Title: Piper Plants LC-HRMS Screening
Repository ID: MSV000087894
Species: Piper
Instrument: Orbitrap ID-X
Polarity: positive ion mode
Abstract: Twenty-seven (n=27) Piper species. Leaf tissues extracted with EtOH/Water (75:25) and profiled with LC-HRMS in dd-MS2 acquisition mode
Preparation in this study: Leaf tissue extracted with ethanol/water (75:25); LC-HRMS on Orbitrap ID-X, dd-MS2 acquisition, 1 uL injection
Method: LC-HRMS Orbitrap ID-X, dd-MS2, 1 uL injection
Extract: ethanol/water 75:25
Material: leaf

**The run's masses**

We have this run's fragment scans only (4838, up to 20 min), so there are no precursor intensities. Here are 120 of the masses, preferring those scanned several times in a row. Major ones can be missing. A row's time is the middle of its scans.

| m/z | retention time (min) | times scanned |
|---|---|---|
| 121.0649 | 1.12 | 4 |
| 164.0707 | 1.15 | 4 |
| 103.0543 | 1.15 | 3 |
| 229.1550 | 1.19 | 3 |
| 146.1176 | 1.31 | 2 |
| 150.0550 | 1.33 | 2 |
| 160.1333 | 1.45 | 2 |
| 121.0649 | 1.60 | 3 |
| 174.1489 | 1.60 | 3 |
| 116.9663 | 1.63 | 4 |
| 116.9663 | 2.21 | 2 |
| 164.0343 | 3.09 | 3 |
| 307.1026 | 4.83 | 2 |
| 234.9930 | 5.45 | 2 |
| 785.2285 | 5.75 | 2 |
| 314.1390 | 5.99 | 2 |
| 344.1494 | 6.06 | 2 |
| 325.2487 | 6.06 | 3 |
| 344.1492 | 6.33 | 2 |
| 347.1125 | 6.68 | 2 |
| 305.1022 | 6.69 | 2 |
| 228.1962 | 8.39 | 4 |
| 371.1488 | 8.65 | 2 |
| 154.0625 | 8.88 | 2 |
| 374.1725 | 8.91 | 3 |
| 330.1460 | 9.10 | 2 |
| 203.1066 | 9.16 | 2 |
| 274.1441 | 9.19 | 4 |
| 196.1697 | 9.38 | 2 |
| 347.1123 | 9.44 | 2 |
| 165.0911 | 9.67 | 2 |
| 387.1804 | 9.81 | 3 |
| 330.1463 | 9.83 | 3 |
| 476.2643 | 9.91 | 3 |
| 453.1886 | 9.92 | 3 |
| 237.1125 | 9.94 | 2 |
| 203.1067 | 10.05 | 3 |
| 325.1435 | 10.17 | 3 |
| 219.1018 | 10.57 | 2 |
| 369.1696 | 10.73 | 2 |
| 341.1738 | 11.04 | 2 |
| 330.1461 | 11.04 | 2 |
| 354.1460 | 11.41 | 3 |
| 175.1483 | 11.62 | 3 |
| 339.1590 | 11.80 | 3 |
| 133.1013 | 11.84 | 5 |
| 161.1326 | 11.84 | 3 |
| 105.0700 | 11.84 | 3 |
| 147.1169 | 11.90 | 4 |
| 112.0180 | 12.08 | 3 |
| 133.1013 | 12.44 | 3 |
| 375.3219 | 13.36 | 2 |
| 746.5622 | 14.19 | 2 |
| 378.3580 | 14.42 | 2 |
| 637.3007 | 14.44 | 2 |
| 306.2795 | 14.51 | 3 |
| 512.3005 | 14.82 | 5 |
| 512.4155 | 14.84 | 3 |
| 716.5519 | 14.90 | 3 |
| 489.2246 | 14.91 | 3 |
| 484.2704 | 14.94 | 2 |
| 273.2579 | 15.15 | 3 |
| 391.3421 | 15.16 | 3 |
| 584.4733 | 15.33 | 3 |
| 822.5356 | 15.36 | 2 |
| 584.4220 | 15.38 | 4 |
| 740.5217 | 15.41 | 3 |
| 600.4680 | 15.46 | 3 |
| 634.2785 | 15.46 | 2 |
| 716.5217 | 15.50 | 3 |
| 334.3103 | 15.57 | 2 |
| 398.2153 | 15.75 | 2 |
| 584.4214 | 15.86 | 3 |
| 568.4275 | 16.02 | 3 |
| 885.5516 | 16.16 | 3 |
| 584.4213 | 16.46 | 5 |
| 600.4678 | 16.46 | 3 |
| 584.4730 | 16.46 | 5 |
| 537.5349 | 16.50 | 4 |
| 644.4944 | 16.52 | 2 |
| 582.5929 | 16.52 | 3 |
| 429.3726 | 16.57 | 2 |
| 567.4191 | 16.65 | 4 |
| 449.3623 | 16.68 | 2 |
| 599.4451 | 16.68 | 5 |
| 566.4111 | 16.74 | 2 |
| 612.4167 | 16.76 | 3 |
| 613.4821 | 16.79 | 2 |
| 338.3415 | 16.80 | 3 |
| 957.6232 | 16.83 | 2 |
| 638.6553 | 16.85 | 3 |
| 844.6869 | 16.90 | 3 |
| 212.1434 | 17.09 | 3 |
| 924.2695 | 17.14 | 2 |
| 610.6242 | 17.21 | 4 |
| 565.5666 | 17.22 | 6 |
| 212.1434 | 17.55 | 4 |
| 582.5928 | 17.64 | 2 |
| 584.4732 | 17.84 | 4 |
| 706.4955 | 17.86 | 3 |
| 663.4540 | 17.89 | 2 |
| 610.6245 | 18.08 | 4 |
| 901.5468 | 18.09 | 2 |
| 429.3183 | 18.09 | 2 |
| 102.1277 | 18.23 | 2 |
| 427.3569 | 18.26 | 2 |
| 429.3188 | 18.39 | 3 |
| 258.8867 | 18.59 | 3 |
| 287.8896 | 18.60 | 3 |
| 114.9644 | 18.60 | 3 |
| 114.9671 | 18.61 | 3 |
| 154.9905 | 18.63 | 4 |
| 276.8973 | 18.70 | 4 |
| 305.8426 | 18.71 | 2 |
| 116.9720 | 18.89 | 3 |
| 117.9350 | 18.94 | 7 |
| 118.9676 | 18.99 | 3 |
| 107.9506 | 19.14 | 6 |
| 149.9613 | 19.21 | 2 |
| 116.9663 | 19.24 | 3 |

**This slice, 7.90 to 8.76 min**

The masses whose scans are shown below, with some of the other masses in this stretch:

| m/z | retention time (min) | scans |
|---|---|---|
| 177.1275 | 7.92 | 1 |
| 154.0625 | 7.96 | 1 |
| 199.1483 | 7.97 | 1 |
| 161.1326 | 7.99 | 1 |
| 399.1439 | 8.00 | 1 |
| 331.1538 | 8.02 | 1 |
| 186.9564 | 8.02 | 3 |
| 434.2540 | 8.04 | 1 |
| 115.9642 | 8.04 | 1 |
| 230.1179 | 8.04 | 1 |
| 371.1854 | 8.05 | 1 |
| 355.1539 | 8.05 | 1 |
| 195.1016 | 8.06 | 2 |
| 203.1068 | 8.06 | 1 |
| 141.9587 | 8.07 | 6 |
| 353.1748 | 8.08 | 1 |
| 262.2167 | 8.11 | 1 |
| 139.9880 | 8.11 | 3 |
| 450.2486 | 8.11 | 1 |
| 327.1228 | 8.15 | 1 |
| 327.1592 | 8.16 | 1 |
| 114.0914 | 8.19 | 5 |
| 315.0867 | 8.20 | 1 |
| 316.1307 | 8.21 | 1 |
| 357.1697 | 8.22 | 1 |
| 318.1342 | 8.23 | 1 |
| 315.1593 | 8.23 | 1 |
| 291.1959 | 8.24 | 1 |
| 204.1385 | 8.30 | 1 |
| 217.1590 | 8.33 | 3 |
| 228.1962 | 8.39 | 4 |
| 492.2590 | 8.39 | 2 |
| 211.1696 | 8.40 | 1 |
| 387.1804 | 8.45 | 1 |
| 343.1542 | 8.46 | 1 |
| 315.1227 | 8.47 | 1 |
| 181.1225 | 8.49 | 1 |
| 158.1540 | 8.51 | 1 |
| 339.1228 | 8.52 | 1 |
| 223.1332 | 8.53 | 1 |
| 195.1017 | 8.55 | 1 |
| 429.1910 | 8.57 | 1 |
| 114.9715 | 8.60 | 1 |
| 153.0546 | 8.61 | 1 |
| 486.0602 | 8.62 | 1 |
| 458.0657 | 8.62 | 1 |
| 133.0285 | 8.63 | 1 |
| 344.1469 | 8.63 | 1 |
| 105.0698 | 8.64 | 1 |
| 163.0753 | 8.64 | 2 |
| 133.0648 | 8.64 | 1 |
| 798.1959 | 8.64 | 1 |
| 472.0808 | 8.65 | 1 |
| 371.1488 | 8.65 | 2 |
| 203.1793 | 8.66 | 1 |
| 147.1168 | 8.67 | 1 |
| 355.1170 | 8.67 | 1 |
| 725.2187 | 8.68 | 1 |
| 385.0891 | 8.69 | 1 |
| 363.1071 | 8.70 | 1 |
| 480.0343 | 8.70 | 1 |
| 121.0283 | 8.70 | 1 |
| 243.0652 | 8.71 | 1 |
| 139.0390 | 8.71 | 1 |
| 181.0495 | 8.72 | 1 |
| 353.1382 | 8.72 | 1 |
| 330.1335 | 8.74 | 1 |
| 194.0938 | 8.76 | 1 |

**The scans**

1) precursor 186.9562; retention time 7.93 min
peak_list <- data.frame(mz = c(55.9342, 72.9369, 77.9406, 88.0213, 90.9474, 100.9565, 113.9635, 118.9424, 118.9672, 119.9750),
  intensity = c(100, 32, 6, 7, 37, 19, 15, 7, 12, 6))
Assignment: Likely inorganic or metal-containing ion.

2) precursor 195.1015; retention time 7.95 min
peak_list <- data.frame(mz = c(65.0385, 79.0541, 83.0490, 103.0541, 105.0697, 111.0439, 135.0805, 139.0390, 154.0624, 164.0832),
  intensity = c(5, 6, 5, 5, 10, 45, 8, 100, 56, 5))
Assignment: Ion formula C11H15O3+; adduct and structure open.
Fragment ions:
65.0385: C5H5+
79.0541: C6H7+
83.0490: C5H7O+
103.0541: C8H7+ (C3H8O3 lost)
105.0697: C8H9+ (C3H6O3 lost)
111.0439: C6H7O2+ (C5H8O lost)
135.0805: C9H11O+ (C2H4O2 lost)
139.0390: C7H7O3+ (C4H8 lost)
154.0624: C8H10O3+•

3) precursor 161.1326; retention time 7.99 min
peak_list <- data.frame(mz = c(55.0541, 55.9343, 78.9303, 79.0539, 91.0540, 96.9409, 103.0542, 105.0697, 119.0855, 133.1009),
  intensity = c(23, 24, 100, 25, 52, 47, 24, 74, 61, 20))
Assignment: Ion formula probably C12H17+.
Fragment ions:
55.0541: C4H7+
79.0539: C6H7+ (C6H10 lost)
91.0540: C7H7+ (C5H10 lost)
103.0542: C8H7+ (C4H10 lost)
105.0697: C8H9+ (C4H8 lost)
119.0855: C9H11+ (C3H6 lost)
133.1009: C10H13+ (C2H4 lost)
Structure candidates for C12H18O [M+H-H2O]+, most likely first:
1-ethenyl-2-methyl-5-prop-1-en-2-ylcyclohex-2-en-1-ol, C=CC1(O)CC(C(=C)C)CC=C1C: 0.09
CC1(C)C2CC=C(C3(O)CC3)C1C2: 0.09
3-(6,6-dimethyl-2-bicyclo[3.1.1]hept-2-enyl)prop-2-en-1-ol, CC1(C)C2CC=C(C=CCO)C1C2: 0.03
something else: 0.79

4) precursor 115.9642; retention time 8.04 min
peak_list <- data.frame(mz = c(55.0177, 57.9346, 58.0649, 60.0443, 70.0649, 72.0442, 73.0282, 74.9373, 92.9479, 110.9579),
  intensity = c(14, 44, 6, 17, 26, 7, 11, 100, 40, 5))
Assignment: Reads as nickel adduct ion (NiC2H4NO+).

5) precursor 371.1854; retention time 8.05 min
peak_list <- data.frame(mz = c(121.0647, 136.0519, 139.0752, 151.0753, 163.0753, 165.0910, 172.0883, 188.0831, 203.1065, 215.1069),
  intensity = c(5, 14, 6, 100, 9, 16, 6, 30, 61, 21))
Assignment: Ion formula C22H27O5+; adduct and structure open.
Fragment ions:
121.0647: C8H9O+
136.0519: C8H8O2+•
139.0752: C8H11O2+
151.0753: C9H11O2+
163.0753: C10H11O2+
165.0910: C10H13O2+
188.0831: C12H12O2+•
203.1065: C13H15O2+
215.1069: C14H15O2+

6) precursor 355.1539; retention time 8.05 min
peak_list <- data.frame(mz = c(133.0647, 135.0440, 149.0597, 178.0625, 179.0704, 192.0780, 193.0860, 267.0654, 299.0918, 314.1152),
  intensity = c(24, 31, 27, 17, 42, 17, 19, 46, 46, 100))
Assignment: Ion C21H23O5+, likely [M+H]+ of C21H22O5; structure open.
Fragment ions:
133.0647: C9H9O+
135.0440: C8H7O2+
149.0597: C9H9O2+
178.0625: C10H10O3+•
179.0704: C10H11O3+
192.0780: C11H12O3+•
193.0860: C11H13O3+
267.0654: C16H11O4+ (C5H12O lost)
299.0918: C17H15O5+ (C4H8 lost)
314.1152: C18H18O5+•

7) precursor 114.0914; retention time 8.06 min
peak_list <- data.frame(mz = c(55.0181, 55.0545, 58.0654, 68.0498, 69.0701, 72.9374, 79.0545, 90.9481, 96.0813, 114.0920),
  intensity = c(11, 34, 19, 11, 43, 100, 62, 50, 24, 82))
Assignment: Ion C6H12NO+, likely [M+H]+ of C6H11NO; structure open.
Fragment ions:
55.0181: C3H3O+ (C3H9N lost)
55.0545: C4H7+ (C2H5NO lost)
58.0654: C3H8N+ (C3H4O lost)
68.0498: C4H6N+ (C2H6O lost)
69.0701: C5H9+ (CH3NO lost)
79.0545: C6H7+ (H2O + NH3 lost)
96.0813: C6H10N+ (H2O lost)
114.0920: C6H12NO+ precursor
Structure candidates, most likely first:
Caprolactam, OC1=NCCCCC1 as [M+H]+: 0.12
Aminocaproic acid, NCCCCCC(=O)O as [M+H-H2O]+: 0.04
Leucine, CC(C)CC(N)C(=O)O as [M+H-H2O]+: 0.04
3-iminohexan-2-one, CCCC(=N)C(C)=O as [M+H]+: 0.03
something else: 0.77

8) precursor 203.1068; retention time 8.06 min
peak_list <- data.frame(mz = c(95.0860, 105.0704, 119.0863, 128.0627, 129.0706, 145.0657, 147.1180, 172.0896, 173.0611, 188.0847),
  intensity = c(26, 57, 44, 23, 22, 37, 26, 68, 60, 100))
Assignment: Ion formula C13H15O2+; adduct and structure open. This ion alone may not settle the call.

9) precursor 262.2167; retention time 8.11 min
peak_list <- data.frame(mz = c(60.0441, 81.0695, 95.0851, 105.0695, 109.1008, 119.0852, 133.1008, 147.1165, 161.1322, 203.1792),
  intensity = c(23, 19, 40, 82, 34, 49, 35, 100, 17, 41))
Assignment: Ion formula C17H28NO+; adduct and structure open.
Fragment ions:
60.0441: C2H6NO+
81.0695: C6H9+
95.0851: C7H11+
105.0695: C8H9+
109.1008: C8H13+
119.0852: C9H11+
133.1008: C10H13+
147.1165: C11H15+
161.1322: C12H17+
203.1792: C15H23+ (C2H5NO lost)

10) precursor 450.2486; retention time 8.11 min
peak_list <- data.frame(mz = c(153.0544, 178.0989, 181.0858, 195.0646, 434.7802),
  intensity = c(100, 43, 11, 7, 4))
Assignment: Ion formula probably C24H36NO7+.
Fragment ions:
153.0544: C8H9O3+
178.0989: C11H14O2+•
181.0858: C10H13O3+
195.0646: C10H11O4+

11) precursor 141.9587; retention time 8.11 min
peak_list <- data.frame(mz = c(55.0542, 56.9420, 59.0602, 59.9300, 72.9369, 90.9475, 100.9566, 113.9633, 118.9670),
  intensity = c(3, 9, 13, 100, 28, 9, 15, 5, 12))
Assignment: Likely inorganic or metal-containing ion.

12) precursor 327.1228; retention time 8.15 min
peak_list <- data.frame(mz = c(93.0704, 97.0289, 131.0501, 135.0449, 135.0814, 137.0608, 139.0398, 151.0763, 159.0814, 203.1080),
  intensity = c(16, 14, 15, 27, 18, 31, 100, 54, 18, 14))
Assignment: Ion formula C19H19O5+; adduct and structure open. This scan alone may not settle the call.

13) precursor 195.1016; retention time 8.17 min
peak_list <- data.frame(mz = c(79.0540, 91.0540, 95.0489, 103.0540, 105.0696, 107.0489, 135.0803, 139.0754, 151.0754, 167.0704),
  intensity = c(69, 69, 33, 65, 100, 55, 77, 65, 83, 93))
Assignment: Ion formula C11H15O3+; adduct and structure open.
Fragment ions:
79.0540: C6H7+
91.0540: C7H7+
95.0489: C6H7O+
103.0540: C8H7+ (C3H8O3 lost)
105.0696: C8H9+ (C3H6O3 lost)
107.0489: C7H7O+ (C4H8O2 lost)
135.0803: C9H11O+ (C2H4O2 lost)
139.0754: C8H11O2+ (C3H4O lost)
151.0754: C9H11O2+ (C2H4O lost)
167.0704: C9H11O3+ (C2H4 lost)

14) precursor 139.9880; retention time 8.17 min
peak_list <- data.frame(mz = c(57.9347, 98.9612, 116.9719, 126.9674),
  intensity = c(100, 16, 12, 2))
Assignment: Likely inorganic or metal-containing ion.

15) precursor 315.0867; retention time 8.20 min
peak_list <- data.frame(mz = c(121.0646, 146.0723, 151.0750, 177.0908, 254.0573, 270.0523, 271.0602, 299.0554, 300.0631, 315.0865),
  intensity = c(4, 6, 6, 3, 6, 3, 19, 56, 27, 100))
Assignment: Likely 4'-methylchrysoeriol, COc1ccc(-c2cc(=O)c3c(O)cc(O)cc3o2)cc1OC or a close isomer (C17H14O6, [M+H]+). Likely class: Flavonoids.
Fragment ions:
121.0646: C8H9O+
146.0723: C10H10O+•
151.0750: C9H11O2+
254.0573: C15H10O4+•
271.0602: C15H11O5+ (C2H4O lost)
299.0554: C16H11O6+ (CH4 lost)
300.0631: C16H12O6+•
315.0865: C17H15O6+ precursor
Structure candidates for C17H14O6 [M+H]+, most likely first:
4'-methylchrysoeriol, COc1ccc(-c2cc(=O)c3c(O)cc(O)cc3o2)cc1OC: 0.42
something else: 0.58

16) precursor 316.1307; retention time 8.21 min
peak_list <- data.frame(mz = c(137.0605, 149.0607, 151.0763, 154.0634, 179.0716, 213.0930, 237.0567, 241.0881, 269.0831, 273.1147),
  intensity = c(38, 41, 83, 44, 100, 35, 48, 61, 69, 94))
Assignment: Reads as calcium adduct ion (CaC12H24N2O5+).

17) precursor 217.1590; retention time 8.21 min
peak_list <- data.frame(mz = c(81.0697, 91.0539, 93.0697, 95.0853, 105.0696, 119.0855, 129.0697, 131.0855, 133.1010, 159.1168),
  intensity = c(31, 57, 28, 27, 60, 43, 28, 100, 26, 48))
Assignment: Ion formula C15H21O+; adduct and structure open.
Fragment ions:
81.0697: C6H9+
91.0539: C7H7+
93.0697: C7H9+
95.0853: C7H11+
105.0696: C8H9+
119.0855: C9H11+ (C6H10O lost)
129.0697: C10H9+ (C5H12O lost)
131.0855: C10H11+ (C5H10O lost)
133.1010: C10H13+ (C5H8O lost)
159.1168: C12H15+ (C3H6O lost)

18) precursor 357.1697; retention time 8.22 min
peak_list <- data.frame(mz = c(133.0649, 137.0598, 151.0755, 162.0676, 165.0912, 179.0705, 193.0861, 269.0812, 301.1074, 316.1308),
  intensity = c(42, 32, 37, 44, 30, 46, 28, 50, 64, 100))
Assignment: Ion formula C21H25O5+; adduct and structure open.
Fragment ions:
133.0649: C9H9O+
137.0598: C8H9O2+
151.0755: C9H11O2+
162.0676: C10H10O2+•
165.0912: C10H13O2+
179.0705: C10H11O3+
193.0861: C11H13O3+
269.0812: C16H13O4+ (C5H12O lost)
301.1074: C17H17O5+ (C4H8 lost)
316.1308: C18H20O5+•

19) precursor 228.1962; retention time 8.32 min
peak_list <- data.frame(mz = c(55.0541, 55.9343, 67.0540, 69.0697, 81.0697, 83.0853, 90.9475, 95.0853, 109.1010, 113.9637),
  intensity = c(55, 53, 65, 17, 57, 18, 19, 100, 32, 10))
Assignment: Ion formula C13H26NO2+; adduct and structure open.
Fragment ions:
55.0541: C4H7+
67.0540: C5H7+
69.0697: C5H9+
81.0697: C6H9+
83.0853: C6H11+
95.0853: C7H11+
109.1010: C8H13+

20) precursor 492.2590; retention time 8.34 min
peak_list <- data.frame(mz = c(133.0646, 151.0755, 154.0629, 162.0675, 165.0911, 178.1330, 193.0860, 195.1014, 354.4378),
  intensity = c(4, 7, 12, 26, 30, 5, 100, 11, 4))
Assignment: Ion C26H38NO8+, likely [M+NH4]+ of C26H34O8; structure open. Likely class: Benzene and substituted derivatives.
Fragment ions:
133.0646: C9H9O+
151.0755: C9H11O2+
154.0629: C8H10O3+•
162.0675: C10H10O2+•
165.0911: C10H13O2+
193.0860: C11H13O3+
195.1014: C11H15O3+
Structure candidates for C26H34O8 [M+NH4]+, most likely first:
C=CCc1cc(OC)c(OC(C)C(OC(C)=O)c2cc(OC)c(OC)c(OCC)c2)c(OC)c1 (in silico): 0.17
C=CCc1cc(OC)c(OC(C)C(OC(=O)CC)c2cc(OC)c(OC)c(OC)c2)c(OC)c1 (in silico): 0.06
something else: 0.77

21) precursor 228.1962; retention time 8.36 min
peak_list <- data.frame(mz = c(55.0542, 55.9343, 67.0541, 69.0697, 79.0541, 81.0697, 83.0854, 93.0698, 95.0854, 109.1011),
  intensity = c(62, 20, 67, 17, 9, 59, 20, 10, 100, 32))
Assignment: Ion formula C13H26NO2+; adduct and structure open.
Fragment ions:
55.0542: C4H7+
67.0541: C5H7+
69.0697: C5H9+
79.0541: C6H7+
81.0697: C6H9+
83.0854: C6H11+
93.0698: C7H9+
95.0854: C7H11+
109.1011: C8H13+

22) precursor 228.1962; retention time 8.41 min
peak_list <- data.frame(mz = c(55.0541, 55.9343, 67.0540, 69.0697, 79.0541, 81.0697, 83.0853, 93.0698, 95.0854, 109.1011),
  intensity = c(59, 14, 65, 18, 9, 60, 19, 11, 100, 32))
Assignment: Ion formula C13H26NO2+; adduct and structure open.
Fragment ions:
55.0541: C4H7+
67.0540: C5H7+
69.0697: C5H9+
79.0541: C6H7+
81.0697: C6H9+
83.0853: C6H11+
93.0698: C7H9+
95.0854: C7H11+
109.1011: C8H13+

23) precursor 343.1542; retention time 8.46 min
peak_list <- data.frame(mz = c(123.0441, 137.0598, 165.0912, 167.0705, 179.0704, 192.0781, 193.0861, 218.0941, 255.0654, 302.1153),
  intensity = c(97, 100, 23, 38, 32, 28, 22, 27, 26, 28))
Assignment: Ion formula C20H23O5+; adduct and structure open.
Fragment ions:
123.0441: C7H7O2+
137.0598: C8H9O2+
165.0912: C10H13O2+
167.0705: C9H11O3+
179.0704: C10H11O3+
192.0781: C11H12O3+•
193.0861: C11H13O3+
218.0941: C13H14O3+•
255.0654: C15H11O4+ (C5H12O lost)
302.1153: C17H18O5+•

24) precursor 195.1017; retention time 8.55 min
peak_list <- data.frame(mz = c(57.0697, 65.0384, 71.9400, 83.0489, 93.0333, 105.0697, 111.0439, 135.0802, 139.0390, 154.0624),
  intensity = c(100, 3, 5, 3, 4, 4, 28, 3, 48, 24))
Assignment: Ion C11H15O3+, likely [M+H]+ of C11H14O3; structure open.
Fragment ions:
57.0697: C4H9+
105.0697: C8H9+ (C3H6O3 lost)
111.0439: C6H7O2+ (C5H8O lost)
139.0390: C7H7O3+ (C4H8 lost)
154.0624: C8H10O3+•

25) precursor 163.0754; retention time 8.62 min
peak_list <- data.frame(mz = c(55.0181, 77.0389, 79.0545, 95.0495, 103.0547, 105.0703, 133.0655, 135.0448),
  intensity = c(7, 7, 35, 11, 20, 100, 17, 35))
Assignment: Ion formula C10H11O2+; adduct and structure open.
Fragment ions:
55.0181: C3H3O+
77.0389: C6H5+ (C4H6O2 lost)
79.0545: C6H7+ (C4H4O2 lost)
95.0495: C6H7O+ (C4H4O lost)
103.0547: C8H7+ (C2H4O2 lost)
105.0703: C8H9+ (C2H2O2 lost)
133.0655: C9H9O+ (CH2O lost)
135.0448: C8H7O2+ (C2H4 lost)
Structure candidates for C10H12O3 [M+H-H2O]+, most likely first:
1-(3,4-Methylenedioxyphenyl)-propane-1-ol, CCC(O)c1ccc2c(c1)OCO2: 0.18
something else: 0.82

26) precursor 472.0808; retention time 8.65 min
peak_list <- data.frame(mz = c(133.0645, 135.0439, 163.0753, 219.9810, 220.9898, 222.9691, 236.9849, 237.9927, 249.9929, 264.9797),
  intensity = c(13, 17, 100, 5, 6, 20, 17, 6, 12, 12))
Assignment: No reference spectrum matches. Ranked ion formulas (unconfirmed): C21H18N3O8S+ 0.08.

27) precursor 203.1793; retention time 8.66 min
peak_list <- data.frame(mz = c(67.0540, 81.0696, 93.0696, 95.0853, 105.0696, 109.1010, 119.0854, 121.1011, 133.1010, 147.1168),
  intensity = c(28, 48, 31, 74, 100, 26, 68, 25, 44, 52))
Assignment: Ion formula C15H23+; adduct and structure open.
Fragment ions:
67.0540: C5H7+
81.0696: C6H9+
93.0696: C7H9+
95.0853: C7H11+
105.0696: C8H9+ (C7H14 lost)
109.1010: C8H13+ (C7H10 lost)
119.0854: C9H11+ (C6H12 lost)
121.1011: C9H13+ (C6H10 lost)
133.1010: C10H13+ (C5H10 lost)
147.1168: C11H15+ (C4H8 lost)

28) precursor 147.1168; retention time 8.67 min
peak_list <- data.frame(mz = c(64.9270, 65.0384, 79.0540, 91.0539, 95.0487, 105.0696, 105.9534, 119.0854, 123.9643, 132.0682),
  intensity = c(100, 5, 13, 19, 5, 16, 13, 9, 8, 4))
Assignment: Ion formula C11H15+; adduct and structure open. Much of the strong signal is not assigned to this ion.

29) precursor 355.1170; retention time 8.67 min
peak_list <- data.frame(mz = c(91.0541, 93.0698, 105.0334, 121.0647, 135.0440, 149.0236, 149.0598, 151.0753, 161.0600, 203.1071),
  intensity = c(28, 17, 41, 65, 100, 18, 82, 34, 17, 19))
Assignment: Ion C20H19O6+, likely [M+H]+ of C20H18O6; structure open.
Fragment ions:
91.0541: C7H7+
93.0698: C7H9+
105.0334: C7H5O+
121.0647: C8H9O+
135.0440: C8H7O2+
149.0236: C8H5O3+
149.0598: C9H9O2+
151.0753: C9H11O2+
161.0600: C10H9O2+
203.1071: C13H15O2+
Structure candidates for C20H18O6 [M+H]+, most likely first:
Hinokinin, O=C1OCC(Cc2ccc3c(c2)OCO3)C1Cc1ccc2c(c1)OCO2: 0.38
CC1C(c2ccc3c(c2)OCO3)OC2(c3ccc4c(c3)OCO4)OC12C: 0.05
something else: 0.57

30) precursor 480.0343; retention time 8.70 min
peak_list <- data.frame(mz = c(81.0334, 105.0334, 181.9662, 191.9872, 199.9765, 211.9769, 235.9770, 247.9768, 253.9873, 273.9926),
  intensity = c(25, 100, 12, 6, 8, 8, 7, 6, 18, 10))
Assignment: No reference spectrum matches. No formula scored well. Small ions: 81.0334 C5H5O+.

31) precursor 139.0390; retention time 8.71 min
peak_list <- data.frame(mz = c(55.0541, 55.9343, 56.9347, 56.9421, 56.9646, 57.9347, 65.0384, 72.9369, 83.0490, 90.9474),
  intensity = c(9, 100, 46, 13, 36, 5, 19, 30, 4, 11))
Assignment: Ion formula probably C7H7O3+. Much of the strong signal is not assigned to this ion.

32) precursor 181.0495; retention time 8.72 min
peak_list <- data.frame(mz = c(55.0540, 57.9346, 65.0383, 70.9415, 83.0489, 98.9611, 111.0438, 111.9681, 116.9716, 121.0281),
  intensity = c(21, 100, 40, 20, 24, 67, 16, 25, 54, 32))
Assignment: Ion formula probably C9H9O4+. Much of the strong signal is not assigned to this ion.

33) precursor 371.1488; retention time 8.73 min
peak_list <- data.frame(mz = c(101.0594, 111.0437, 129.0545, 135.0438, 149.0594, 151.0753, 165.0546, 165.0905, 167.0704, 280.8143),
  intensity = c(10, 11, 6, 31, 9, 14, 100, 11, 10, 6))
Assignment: Ion formula C21H23O6+; adduct and structure open.
Fragment ions:
101.0594: C5H9O2+
111.0437: C6H7O2+
129.0545: C6H9O3+
135.0438: C8H7O2+
149.0594: C9H9O2+
151.0753: C9H11O2+
165.0546: C9H9O3+
165.0905: C10H13O2+
167.0704: C9H11O3+

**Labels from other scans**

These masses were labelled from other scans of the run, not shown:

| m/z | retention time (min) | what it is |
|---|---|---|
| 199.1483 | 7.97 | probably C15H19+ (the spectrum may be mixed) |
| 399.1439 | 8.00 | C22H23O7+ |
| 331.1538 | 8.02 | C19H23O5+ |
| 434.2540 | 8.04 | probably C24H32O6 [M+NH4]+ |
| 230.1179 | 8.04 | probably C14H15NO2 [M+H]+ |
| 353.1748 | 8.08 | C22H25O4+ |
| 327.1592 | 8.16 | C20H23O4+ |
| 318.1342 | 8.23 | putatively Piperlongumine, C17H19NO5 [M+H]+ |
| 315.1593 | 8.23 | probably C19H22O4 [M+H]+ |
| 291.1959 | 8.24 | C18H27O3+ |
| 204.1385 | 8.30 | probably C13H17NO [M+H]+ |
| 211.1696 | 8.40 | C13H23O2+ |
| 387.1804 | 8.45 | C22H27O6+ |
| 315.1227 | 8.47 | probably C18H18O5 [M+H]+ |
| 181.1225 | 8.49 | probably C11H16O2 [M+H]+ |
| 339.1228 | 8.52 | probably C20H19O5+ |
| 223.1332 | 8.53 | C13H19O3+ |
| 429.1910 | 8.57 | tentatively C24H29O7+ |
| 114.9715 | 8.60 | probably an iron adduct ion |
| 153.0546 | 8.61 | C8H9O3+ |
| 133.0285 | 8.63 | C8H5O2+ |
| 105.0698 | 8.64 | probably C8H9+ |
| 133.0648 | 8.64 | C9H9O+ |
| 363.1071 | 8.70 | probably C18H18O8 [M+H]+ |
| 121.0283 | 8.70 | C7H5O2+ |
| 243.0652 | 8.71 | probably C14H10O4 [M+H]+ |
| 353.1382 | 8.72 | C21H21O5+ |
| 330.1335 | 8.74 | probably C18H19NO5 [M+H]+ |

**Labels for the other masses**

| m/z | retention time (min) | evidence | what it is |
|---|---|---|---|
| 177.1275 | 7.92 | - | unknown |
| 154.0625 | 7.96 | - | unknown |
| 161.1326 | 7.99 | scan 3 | tentatively C12H17+ |
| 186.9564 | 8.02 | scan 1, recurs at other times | probably an inorganic or metal-containing ion (perhaps background, or a peak's tail) |
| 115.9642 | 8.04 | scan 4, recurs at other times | probably a nickel adduct ion (perhaps background, or a peak's tail) |
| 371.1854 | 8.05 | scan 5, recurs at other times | C22H27O5+ (perhaps background, or a peak's tail) |
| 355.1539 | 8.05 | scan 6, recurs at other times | probably C21H22O5 [M+H]+ (perhaps background, or a peak's tail) |
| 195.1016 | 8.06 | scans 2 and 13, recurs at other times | C11H15O3+ (perhaps background, or a peak's tail) |
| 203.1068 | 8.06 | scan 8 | probably C13H15O2+ |
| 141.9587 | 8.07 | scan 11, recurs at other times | probably an inorganic or metal-containing ion (perhaps background, or a peak's tail) |
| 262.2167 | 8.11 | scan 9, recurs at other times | C17H28NO+ (perhaps background, or a peak's tail) |
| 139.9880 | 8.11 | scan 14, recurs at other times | probably an inorganic or metal-containing ion (perhaps background, or a peak's tail) |
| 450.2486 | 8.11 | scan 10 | tentatively C24H36NO7+ |
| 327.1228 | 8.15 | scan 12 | probably C19H19O5+ |
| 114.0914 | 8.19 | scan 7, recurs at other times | probably C6H11NO [M+H]+ (perhaps background, or a peak's tail) |
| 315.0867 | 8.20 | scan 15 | likely 4'-methylchrysoeriol or an isomer, C17H14O6 [M+H]+ |
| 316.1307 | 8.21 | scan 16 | probably a calcium adduct ion |
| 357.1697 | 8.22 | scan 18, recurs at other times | C21H25O5+ (perhaps background, or a peak's tail) |
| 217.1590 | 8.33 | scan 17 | C15H21O+ |
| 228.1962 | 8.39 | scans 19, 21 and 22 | C13H26NO2+ |
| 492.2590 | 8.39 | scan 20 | probably C26H34O8 [M+NH4]+ |
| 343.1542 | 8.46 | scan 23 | C20H23O5+ |
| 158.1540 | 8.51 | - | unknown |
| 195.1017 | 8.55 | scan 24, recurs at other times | probably C11H14O3 [M+H]+ (perhaps background, or a peak's tail) |
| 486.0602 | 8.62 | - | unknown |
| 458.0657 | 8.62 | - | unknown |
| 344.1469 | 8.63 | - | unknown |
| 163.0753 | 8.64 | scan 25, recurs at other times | C10H11O2+ (perhaps background, or a peak's tail) |
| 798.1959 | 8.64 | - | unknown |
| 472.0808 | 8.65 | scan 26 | unknown |
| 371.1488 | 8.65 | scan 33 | C21H23O6+ |
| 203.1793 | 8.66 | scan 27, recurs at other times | C15H23+ (perhaps background, or a peak's tail) |
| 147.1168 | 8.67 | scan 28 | probably C11H15+ (the spectrum may be mixed) |
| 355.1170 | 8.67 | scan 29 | probably C20H18O6 [M+H]+ |
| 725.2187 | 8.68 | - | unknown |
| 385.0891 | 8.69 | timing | probably [M+Na]+ of the molecule that gives 363.1071 (C18H18O8) |
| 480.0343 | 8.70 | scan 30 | unknown |
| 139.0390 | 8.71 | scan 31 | tentatively C7H7O3+ (the spectrum may be mixed) |
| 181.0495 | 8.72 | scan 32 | tentatively C9H9O4+ (the spectrum may be mixed) |
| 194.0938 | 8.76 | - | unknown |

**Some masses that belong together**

- At 8.70 min, 2 masses probably come from one molecule, C18H18O8: 363.1071 [M+H]+ and 385.0891 [M+Na]+.